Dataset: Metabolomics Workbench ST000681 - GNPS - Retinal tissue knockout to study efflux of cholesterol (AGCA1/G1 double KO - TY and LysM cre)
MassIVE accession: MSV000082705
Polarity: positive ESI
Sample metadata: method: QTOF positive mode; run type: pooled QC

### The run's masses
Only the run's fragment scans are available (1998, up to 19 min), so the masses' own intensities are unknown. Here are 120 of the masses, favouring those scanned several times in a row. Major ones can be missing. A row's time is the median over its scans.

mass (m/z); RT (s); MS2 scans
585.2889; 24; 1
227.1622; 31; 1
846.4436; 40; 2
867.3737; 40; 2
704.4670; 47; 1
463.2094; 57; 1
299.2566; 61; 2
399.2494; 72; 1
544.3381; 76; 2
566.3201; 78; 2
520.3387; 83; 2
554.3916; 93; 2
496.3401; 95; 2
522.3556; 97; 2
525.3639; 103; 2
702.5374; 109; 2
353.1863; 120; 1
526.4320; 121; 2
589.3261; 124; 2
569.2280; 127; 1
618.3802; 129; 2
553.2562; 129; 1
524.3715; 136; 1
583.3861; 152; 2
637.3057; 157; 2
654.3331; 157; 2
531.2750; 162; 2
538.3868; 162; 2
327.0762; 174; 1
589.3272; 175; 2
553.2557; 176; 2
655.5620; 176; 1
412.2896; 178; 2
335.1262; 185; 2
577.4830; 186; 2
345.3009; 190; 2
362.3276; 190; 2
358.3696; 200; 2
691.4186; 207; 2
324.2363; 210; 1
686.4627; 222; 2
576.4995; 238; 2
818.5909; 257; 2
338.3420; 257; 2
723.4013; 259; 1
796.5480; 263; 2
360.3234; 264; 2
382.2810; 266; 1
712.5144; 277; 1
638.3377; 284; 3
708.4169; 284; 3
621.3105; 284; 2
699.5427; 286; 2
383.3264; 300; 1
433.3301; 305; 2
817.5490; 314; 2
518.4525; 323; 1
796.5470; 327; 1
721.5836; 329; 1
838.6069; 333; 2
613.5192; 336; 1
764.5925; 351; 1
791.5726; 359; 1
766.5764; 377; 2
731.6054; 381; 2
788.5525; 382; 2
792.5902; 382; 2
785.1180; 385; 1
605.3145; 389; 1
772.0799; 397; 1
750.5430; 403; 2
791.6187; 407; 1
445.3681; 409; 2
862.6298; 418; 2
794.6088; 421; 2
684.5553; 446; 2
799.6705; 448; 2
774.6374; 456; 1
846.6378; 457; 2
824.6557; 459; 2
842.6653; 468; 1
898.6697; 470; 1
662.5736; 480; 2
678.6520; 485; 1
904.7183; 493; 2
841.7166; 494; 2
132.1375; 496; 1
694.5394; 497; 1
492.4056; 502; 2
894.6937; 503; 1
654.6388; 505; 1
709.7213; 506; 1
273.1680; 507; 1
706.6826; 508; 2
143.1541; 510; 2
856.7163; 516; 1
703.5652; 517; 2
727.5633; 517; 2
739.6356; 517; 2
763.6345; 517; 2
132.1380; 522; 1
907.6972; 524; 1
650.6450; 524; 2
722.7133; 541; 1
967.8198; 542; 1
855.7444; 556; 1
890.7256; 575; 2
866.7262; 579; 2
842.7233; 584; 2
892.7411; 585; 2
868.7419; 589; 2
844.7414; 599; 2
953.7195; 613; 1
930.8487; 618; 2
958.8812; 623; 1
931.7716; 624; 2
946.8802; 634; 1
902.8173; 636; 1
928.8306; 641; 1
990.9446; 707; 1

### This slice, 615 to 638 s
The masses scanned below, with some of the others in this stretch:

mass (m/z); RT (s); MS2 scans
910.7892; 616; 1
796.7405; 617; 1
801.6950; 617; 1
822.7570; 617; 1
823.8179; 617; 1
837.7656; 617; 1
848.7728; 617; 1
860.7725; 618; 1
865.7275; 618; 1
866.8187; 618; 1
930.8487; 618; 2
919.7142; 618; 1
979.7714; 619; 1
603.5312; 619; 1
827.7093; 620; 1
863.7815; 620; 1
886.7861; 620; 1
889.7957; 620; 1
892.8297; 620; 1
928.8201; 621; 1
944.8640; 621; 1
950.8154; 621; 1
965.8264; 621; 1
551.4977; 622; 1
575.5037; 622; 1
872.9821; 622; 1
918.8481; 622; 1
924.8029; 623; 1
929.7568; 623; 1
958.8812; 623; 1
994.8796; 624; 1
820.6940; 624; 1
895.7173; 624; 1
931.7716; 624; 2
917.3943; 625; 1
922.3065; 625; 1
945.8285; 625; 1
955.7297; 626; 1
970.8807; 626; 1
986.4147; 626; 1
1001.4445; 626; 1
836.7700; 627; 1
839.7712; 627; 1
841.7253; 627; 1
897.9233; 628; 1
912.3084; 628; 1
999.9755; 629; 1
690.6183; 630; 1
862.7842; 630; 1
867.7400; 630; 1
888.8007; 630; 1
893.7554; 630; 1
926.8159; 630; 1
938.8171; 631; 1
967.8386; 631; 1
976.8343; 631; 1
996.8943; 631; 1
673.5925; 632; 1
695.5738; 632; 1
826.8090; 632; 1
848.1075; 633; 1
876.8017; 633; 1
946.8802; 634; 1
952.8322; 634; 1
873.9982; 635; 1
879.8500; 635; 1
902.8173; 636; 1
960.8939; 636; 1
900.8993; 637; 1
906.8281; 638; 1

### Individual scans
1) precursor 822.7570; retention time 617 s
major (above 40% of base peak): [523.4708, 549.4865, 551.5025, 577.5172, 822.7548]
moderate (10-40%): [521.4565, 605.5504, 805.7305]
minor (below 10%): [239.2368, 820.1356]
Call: [M+NH4]+ of TG 48:1, C51H96O6 (rule-based lipid annotation).
Annotated peaks: 239.2368 C16H31O+ | 521.4565 C33H61O4+ | 523.4708 C33H63O4+ | 549.4865 C35H65O4+ | 551.5025 C35H67O4+ | 577.5172 C37H69O4+ | 605.5504 C39H73O4+ | 805.7305 C51H97O6+ (loss of NH3) | 822.7548 C51H100NO6+ (precursor)

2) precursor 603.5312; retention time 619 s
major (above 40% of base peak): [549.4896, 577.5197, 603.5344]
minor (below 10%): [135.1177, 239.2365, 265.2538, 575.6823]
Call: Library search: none. Ranked ion formulas (unconfirmed): C39H71O4+ 0.35.

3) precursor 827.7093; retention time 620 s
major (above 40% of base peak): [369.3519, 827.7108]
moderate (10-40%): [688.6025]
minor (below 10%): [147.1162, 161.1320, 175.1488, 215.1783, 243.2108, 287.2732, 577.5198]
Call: Appears at about the same time as scan 1, and together they fit one molecule, C51H96O6, as [M+NH4]+ there and [M+Na]+ here. The ion is then C51H96NaO6+.
Annotated peaks: 369.3519 C27H45+ | 688.6025 C44H80O5+• | 827.7108 C51H96NaO6+ (precursor)

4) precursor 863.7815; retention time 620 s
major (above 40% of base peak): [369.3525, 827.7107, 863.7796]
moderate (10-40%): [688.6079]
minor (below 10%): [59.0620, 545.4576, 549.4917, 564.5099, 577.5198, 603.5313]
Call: Ion formula C53H103N2O6+; adduct and structure open. This ion alone may not settle the call.

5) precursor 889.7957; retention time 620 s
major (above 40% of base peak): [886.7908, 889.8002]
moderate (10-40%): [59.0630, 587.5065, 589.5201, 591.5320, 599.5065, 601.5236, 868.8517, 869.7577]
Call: Ion formula C55H105N2O6+; adduct and structure open. This ion alone may not settle the call.

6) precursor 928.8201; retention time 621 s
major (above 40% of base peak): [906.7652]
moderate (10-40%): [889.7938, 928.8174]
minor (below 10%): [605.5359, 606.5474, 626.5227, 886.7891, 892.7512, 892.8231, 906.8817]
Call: Best ion formula, uncertain: C59H108NO6+. The selected precursor is its M+2 isotope peak.

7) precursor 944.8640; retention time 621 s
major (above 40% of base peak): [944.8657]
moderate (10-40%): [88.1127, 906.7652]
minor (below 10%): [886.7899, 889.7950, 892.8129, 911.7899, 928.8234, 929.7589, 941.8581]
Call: Best ion formula, uncertain: C60H114NO6+.

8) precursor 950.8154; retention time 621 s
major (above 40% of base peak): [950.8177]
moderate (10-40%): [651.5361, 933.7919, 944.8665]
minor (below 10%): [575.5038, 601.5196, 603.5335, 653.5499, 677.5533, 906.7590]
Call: Lipid: TG 58:7 (C61H104O6, [M+NH4]+).
Annotated peaks: 575.5038 C37H67O4+ | 601.5196 C39H69O4+ | 603.5335 C39H71O4+ | 651.5361 C43H71O4+ | 653.5499 C43H73O4+ | 677.5533 C45H73O4+ | 906.7590 C58H100NO6+ (loss of C3H8) | 933.7919 C61H105O6+ (loss of NH3) | 950.8177 C61H108NO6+ (precursor)

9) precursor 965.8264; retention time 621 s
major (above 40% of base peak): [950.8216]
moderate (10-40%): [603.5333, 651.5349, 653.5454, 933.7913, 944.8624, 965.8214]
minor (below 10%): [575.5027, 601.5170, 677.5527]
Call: Best ion formula, uncertain: C61H109N2O6+. This ion alone may not settle the call.

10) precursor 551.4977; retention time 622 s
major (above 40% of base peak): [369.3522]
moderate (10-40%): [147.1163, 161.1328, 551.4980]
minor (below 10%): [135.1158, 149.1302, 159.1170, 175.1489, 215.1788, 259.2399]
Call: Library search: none. Formula: undetermined. By mass alone: 161.1328 C12H17+, 147.1163 C11H15+.

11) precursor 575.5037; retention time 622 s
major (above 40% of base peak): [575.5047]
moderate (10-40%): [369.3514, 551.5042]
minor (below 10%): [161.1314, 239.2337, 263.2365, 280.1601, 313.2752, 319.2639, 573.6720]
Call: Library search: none. Ranked ion formulas (unconfirmed): C37H67O4+ 0.85. The first would be C37H66O4 as [M+H]+. Assuming C37H67O4+: assigned product ions: 369.3514 C27H45+, 319.2639 C21H35O2+, 313.2752 C19H37O3+, 263.2365 C18H31O+, 161.1314 C12H17+.

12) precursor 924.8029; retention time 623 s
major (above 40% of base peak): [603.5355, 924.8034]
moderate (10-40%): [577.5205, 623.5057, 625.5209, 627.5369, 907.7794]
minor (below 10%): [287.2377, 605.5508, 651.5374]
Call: triacylglycerol; TG 56:6; C59H102O6; [M+NH4]+.
Annotated peaks: 287.2377 C20H31O+ | 577.5205 C37H69O4+ | 603.5355 C39H71O4+ | 605.5508 C39H73O4+ | 623.5057 C41H67O4+ | 625.5209 C41H69O4+ | 627.5369 C41H71O4+ | 651.5374 C43H71O4+ | 907.7794 C59H103O6+ (loss of NH3) | 924.8034 C59H106NO6+ (precursor)

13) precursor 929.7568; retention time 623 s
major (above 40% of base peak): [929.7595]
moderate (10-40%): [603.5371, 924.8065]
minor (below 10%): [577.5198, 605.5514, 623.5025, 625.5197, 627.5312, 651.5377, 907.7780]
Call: Appears at about the same time as scan 12, and together they fit one molecule, C59H102O6, as [M+NH4]+ there and [M+Na]+ here. The ion is then C59H102NaO6+.
Annotated peaks: 603.5371 C39H71O4+ | 651.5377 C43H71O4+ | 929.7595 C59H102NaO6+ (precursor)

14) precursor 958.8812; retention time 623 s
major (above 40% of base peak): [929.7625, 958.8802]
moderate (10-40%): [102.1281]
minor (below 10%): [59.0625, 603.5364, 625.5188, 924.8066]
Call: Best ion formula, uncertain: C61H116NO6+.

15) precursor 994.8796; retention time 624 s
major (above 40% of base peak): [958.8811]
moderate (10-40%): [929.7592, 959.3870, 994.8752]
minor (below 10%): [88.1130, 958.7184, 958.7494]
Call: Best ion formula, uncertain: C64H116NO6+.

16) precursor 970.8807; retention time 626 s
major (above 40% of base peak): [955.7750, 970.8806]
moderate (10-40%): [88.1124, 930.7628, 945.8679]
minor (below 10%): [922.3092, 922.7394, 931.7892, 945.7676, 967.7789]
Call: Best ion formula, uncertain: C62H116NO6+.

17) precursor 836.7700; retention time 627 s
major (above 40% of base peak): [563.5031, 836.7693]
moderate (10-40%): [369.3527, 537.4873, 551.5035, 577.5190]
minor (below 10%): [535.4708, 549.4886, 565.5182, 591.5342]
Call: Level 3: TG 49:1 | C52H98O6 | [M+NH4]+.
Annotated peaks: 369.3527 C27H45+ | 535.4708 C34H63O4+ | 537.4873 C34H65O4+ | 549.4886 C35H65O4+ | 551.5035 C35H67O4+ | 563.5031 C36H67O4+ | 565.5182 C36H69O4+ | 577.5190 C37H69O4+ | 591.5342 C38H71O4+ | 836.7693 C52H102NO6+ (precursor)

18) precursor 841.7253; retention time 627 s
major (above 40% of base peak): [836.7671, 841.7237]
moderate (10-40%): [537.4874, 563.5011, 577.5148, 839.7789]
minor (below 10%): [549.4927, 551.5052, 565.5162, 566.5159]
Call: Appears at about the same time as scan 17, and the two masses fit one molecule, C52H98O6, as [M+NH4]+ there and [M+Na]+ here. Going by this scan only: Best ion formula, uncertain: C54H97O6+. A better scan would help confirm this. (p = 0.75).
Annotated peaks: 537.4874 C34H65O4+ | 551.5052 C35H67O4+ | 563.5011 C36H67O4+ | 565.5162 C36H69O4+ | 577.5148 C37H69O4+ | 841.7237 C54H97O6+ (precursor)

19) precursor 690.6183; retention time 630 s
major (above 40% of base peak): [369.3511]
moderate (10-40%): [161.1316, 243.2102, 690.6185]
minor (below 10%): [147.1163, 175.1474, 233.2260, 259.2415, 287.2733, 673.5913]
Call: Level 3: CE 20:4 | C47H76O2 | [M+NH4]+.
Annotated peaks: 147.1163 C11H15+ | 161.1316 C12H17+ | 175.1474 C13H19+ | 233.2260 C17H29+ | 243.2102 C18H27+ | 259.2415 C19H31+ | 287.2733 C21H35+ | 369.3511 C27H45+ | 673.5913 C47H77O2+ (loss of NH3) | 690.6185 C47H80NO2+ (precursor)

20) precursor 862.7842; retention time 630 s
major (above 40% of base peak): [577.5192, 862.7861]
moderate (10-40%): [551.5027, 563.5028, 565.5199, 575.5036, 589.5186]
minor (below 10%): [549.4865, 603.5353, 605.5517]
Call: [M+NH4]+ of TG 51:2, C54H100O6 (rule-based lipid annotation). Only the total of carbons and double bonds is known.
Annotated peaks: 549.4865 C35H65O4+ | 551.5027 C35H67O4+ | 563.5028 C36H67O4+ | 565.5199 C36H69O4+ | 575.5036 C37H67O4+ | 577.5192 C37H69O4+ | 589.5186 C38H69O4+ | 603.5353 C39H71O4+ | 605.5517 C39H73O4+ | 862.7861 C54H104NO6+ (precursor)

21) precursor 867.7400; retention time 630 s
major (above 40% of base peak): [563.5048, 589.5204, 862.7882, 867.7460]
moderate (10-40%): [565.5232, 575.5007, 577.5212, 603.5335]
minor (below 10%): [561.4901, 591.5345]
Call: Comes out with scan 20, and the two masses fit one molecule, C54H100O6, as [M+NH4]+ there and [M+Na]+ here. That would make the ion C54H100NaO6+.
Annotated peaks: 561.4901 C36H65O4+ | 563.5048 C36H67O4+ | 577.5212 C37H69O4+ | 589.5204 C38H69O4+ | 867.7460 C54H100NaO6+ (precursor)

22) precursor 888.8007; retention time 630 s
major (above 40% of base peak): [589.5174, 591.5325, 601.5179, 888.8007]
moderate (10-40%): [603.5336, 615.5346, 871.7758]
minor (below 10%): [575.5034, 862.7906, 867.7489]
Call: Lipid: TG 53:3 (C56H102O6, [M+NH4]+). Only the total of carbons and double bonds is known.
Annotated peaks: 575.5034 C37H67O4+ | 589.5174 C38H69O4+ | 591.5325 C38H71O4+ | 601.5179 C39H69O4+ | 603.5336 C39H71O4+ | 615.5346 C40H71O4+ | 862.7906 C54H104NO6+ (loss of C2H2) | 871.7758 C56H103O6+ (loss of NH3) | 888.8007 C56H106NO6+ (precursor)

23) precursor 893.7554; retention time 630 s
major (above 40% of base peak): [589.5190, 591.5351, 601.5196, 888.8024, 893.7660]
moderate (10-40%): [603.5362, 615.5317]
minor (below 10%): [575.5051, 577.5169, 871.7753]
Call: Elutes with scan 22, and the two masses fit one molecule, C56H102O6, as [M+NH4]+ there and [M+Na]+ here. That would make the ion C56H102NaO6+.
Annotated peaks: 575.5051 C37H67O4+ | 603.5362 C39H71O4+ | 893.7660 C56H102NaO6+ (precursor)

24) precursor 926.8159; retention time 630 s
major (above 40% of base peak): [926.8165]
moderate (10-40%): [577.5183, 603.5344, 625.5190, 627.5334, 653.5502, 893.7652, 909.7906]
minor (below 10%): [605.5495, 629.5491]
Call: Level 3: TG 56:5 | C59H104O6 | [M+NH4]+.
Annotated peaks: 577.5183 C37H69O4+ | 603.5344 C39H71O4+ | 605.5495 C39H73O4+ | 625.5190 C41H69O4+ | 627.5334 C41H71O4+ | 629.5491 C41H73O4+ | 653.5502 C43H73O4+ | 909.7906 C59H105O6+ (loss of NH3) | 926.8165 C59H108NO6+ (precursor)

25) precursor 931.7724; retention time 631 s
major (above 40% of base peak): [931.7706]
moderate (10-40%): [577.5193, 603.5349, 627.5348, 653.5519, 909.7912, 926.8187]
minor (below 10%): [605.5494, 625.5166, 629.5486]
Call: Ion formula C59H104NaO6+; adduct and structure open. (p = 0.97). Likely class: Glycerolipids. This ion alone may not settle the call.
Annotated peaks: 653.5519 C43H73O4+ | 931.7706 C59H104NaO6+ (precursor)

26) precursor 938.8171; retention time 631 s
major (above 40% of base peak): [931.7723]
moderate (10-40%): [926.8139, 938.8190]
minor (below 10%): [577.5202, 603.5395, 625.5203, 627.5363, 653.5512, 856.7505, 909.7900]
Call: Ion formula C60H108NO6+; adduct and structure open. Much of the strong signal is not assigned to this ion.

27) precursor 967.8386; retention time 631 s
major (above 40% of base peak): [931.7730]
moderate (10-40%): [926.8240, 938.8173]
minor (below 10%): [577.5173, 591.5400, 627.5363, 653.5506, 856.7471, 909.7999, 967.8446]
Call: Best ion formula, uncertain: C61H111N2O6+. This ion alone may not settle the call. Much of the strong signal is not assigned to this ion.

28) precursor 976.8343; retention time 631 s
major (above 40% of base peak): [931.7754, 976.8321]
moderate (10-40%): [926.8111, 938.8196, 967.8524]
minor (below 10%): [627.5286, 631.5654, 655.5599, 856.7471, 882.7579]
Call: Ion formula C63H110NO6+; adduct and structure open. (p = 0.99). Likely class: Glycerolipids.
Annotated peaks: 631.5654 C41H75O4+ | 882.7579 C56H100NO6+ (loss of C7H10) | 926.8111 C59H108NO6+ (loss of C4H2) | 931.7754 C61H103O6+ (loss of C2H7N) | 938.8196 C60H108NO6+ (loss of C3H2) | 976.8321 C63H110NO6+ (precursor)

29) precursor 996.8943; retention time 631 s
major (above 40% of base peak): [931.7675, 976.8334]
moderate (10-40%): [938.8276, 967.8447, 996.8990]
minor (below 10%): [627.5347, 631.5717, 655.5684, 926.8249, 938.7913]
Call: Best ion formula, uncertain: C64H118NO6+. Much of the strong signal is not assigned to this ion.

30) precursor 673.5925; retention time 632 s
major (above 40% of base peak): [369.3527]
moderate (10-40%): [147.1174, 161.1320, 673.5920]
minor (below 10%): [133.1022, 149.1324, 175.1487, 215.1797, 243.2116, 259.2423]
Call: Appears at about the same time as scan 19, and together they fit one molecule, C47H76O2, as [M+NH4]+ there and [M+H]+ here. That would make the ion C47H77O2+.
Annotated peaks: 147.1174 C11H15+ | 161.1320 C12H17+ | 175.1487 C13H19+ | 215.1797 C16H23+ | 369.3527 C27H45+ | 673.5920 C47H77O2+ (precursor)

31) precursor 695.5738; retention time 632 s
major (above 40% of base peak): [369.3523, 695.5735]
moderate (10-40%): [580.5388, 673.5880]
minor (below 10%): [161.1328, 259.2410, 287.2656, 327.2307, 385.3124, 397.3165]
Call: Elutes with scan 19, and the two masses fit one molecule, C47H76O2, as [M+NH4]+ there and [M+Na]+ here. A weak lead: CE 20:4, C47H76O2, [M+Na]+. This ion alone may not settle the call. (p = 0.52).
Annotated peaks: 369.3523 C27H45+ | 695.5735 C47H76NaO2+ (precursor)

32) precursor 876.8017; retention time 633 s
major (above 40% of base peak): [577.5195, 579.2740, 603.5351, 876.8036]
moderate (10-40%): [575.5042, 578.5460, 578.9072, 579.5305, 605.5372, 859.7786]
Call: Ion formula C55H106NO6+; adduct and structure open. (p = 0.99). Likely class: Glycerolipids.
Annotated peaks: 575.5042 C37H67O4+ | 577.5195 C37H69O4+ | 578.5460 C37H72NO3+ | 579.5305 C37H71O4+ | 603.5351 C39H71O4+ | 605.5372 C38H71NO4+• | 859.7786 C55H103O6+ (loss of NH3) | 876.8036 C55H106NO6+ (precursor)

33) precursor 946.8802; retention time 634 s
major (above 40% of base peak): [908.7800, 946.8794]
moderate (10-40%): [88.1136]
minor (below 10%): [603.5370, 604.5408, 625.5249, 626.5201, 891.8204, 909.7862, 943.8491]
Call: Best ion formula, uncertain: C60H116NO6+.

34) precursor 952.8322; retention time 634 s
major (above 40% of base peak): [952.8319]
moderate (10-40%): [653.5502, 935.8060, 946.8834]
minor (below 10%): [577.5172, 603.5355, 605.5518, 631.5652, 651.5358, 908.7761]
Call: triacylglycerol; TG 58:6; C61H106O6; [M+NH4]+. Sum composition; the individual chains are not resolved.
Annotated peaks: 577.5172 C37H69O4+ | 603.5355 C39H71O4+ | 605.5518 C39H73O4+ | 631.5652 C41H75O4+ | 651.5358 C43H71O4+ | 653.5502 C43H73O4+ | 908.7761 C59H104O6+• | 935.8060 C61H107O6+ (loss of NH3) | 952.8319 C61H110NO6+ (precursor)

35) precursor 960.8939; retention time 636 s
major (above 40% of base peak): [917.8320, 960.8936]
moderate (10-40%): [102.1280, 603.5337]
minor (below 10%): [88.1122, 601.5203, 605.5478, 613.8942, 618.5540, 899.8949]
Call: Best ion formula, uncertain: C61H118NO6+.

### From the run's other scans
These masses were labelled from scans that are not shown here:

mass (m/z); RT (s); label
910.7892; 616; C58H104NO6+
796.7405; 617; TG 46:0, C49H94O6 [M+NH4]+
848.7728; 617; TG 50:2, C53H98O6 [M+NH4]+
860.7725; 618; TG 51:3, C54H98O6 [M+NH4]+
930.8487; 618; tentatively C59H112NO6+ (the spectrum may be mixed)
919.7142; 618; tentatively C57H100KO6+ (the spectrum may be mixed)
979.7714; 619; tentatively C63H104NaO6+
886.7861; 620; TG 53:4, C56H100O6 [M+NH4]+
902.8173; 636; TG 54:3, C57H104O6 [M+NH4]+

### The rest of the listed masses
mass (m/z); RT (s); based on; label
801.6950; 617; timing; probably [M+Na]+ of the molecule that gives 796.7405 (TG 46:0)
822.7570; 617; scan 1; TG 48:1, C51H96O6 [M+NH4]+
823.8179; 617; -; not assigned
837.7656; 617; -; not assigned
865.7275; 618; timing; probably [M+Na]+ of the molecule that gives 860.7725 (TG 51:3)
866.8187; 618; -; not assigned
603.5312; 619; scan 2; not assigned
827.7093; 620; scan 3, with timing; probably [M+Na]+ of the molecule that gives 822.7570 (TG 48:1)
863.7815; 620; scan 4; probably C53H103N2O6+
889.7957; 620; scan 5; probably C55H105N2O6+
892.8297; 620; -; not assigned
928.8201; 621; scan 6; perhaps an isotope peak of C59H108NO6+
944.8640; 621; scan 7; tentatively C60H114NO6+
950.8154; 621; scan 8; TG 58:7, C61H104O6 [M+NH4]+
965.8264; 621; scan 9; tentatively C61H109N2O6+
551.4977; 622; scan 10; not assigned
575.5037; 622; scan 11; not assigned
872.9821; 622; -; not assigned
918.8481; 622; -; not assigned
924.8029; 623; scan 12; TG 56:6, C59H102O6 [M+NH4]+
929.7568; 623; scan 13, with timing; probably [M+Na]+ of the molecule that gives 924.8029 (TG 56:6)
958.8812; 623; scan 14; tentatively C61H116NO6+
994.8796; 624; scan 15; tentatively C64H116NO6+
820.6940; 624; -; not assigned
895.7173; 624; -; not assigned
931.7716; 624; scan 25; probably C59H104NaO6+
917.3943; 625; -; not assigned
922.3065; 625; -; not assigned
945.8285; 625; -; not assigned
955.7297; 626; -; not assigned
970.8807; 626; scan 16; tentatively C62H116NO6+
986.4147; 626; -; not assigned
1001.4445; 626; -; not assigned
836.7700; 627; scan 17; TG 49:1, C52H98O6 [M+NH4]+
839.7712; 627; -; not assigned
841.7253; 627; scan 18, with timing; tentatively C54H97O6+, though it may just be [M+Na]+ of the molecule that gives 836.7700 (TG 49:1)
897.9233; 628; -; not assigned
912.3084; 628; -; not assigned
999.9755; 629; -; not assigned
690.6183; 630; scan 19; CE 20:4, C47H76O2 [M+NH4]+
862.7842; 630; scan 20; TG 51:2, C54H100O6 [M+NH4]+
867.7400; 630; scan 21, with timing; probably [M+Na]+ of the molecule that gives 862.7842 (TG 51:2)
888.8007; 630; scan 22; TG 53:3, C56H102O6 [M+NH4]+
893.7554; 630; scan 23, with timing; probably [M+Na]+ of the molecule that gives 888.8007 (TG 53:3)
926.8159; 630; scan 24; TG 56:5, C59H104O6 [M+NH4]+
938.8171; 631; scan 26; probably C60H108NO6+ (the spectrum may be mixed)
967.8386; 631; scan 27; tentatively C61H111N2O6+ (the spectrum may be mixed)
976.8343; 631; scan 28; C63H110NO6+
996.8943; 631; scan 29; tentatively C64H118NO6+ (the spectrum may be mixed)
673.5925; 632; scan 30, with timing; probably [M+H]+ of the molecule that gives 690.6183 (CE 20:4)
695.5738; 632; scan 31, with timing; probably [M+Na]+ of the molecule that gives 690.6183 (CE 20:4)
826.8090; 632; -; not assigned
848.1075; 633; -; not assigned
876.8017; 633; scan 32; C55H106NO6+
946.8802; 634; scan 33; tentatively C60H116NO6+
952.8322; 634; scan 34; TG 58:6, C61H106O6 [M+NH4]+
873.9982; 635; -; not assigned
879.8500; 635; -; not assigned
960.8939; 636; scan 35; tentatively C61H118NO6+
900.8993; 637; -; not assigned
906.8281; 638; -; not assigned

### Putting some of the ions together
- At 617 s, 2 masses probably come from one molecule, TG 46:0 (C49H94O6): 796.7405 [M+NH4]+ and 801.6950 [M+Na]+.
- At 617 s, 2 masses probably come from one molecule, TG 48:1 (C51H96O6): 822.7570 [M+NH4]+ and 827.7093 [M+Na]+.
- At 618 s, 2 masses probably come from one molecule, TG 51:3 (C54H98O6): 860.7725 [M+NH4]+ and 865.7275 [M+Na]+.
- At 623 s, 2 masses probably come from one molecule, TG 56:6 (C59H102O6): 924.8029 [M+NH4]+ and 929.7568 [M+Na]+.
- At 630 s, 3 masses probably come from one molecule, CE 20:4 (C47H76O2): 690.6183 [M+NH4]+, 673.5925 [M+H]+ and 695.5738 [M+Na]+.
- At 630 s, 2 masses probably come from one molecule, TG 51:2 (C54H100O6): 862.7842 [M+NH4]+ and 867.7400 [M+Na]+.
- At 630 s, 2 masses probably come from one molecule, TG 53:3 (C56H102O6): 888.8007 [M+NH4]+ and 893.7554 [M+Na]+.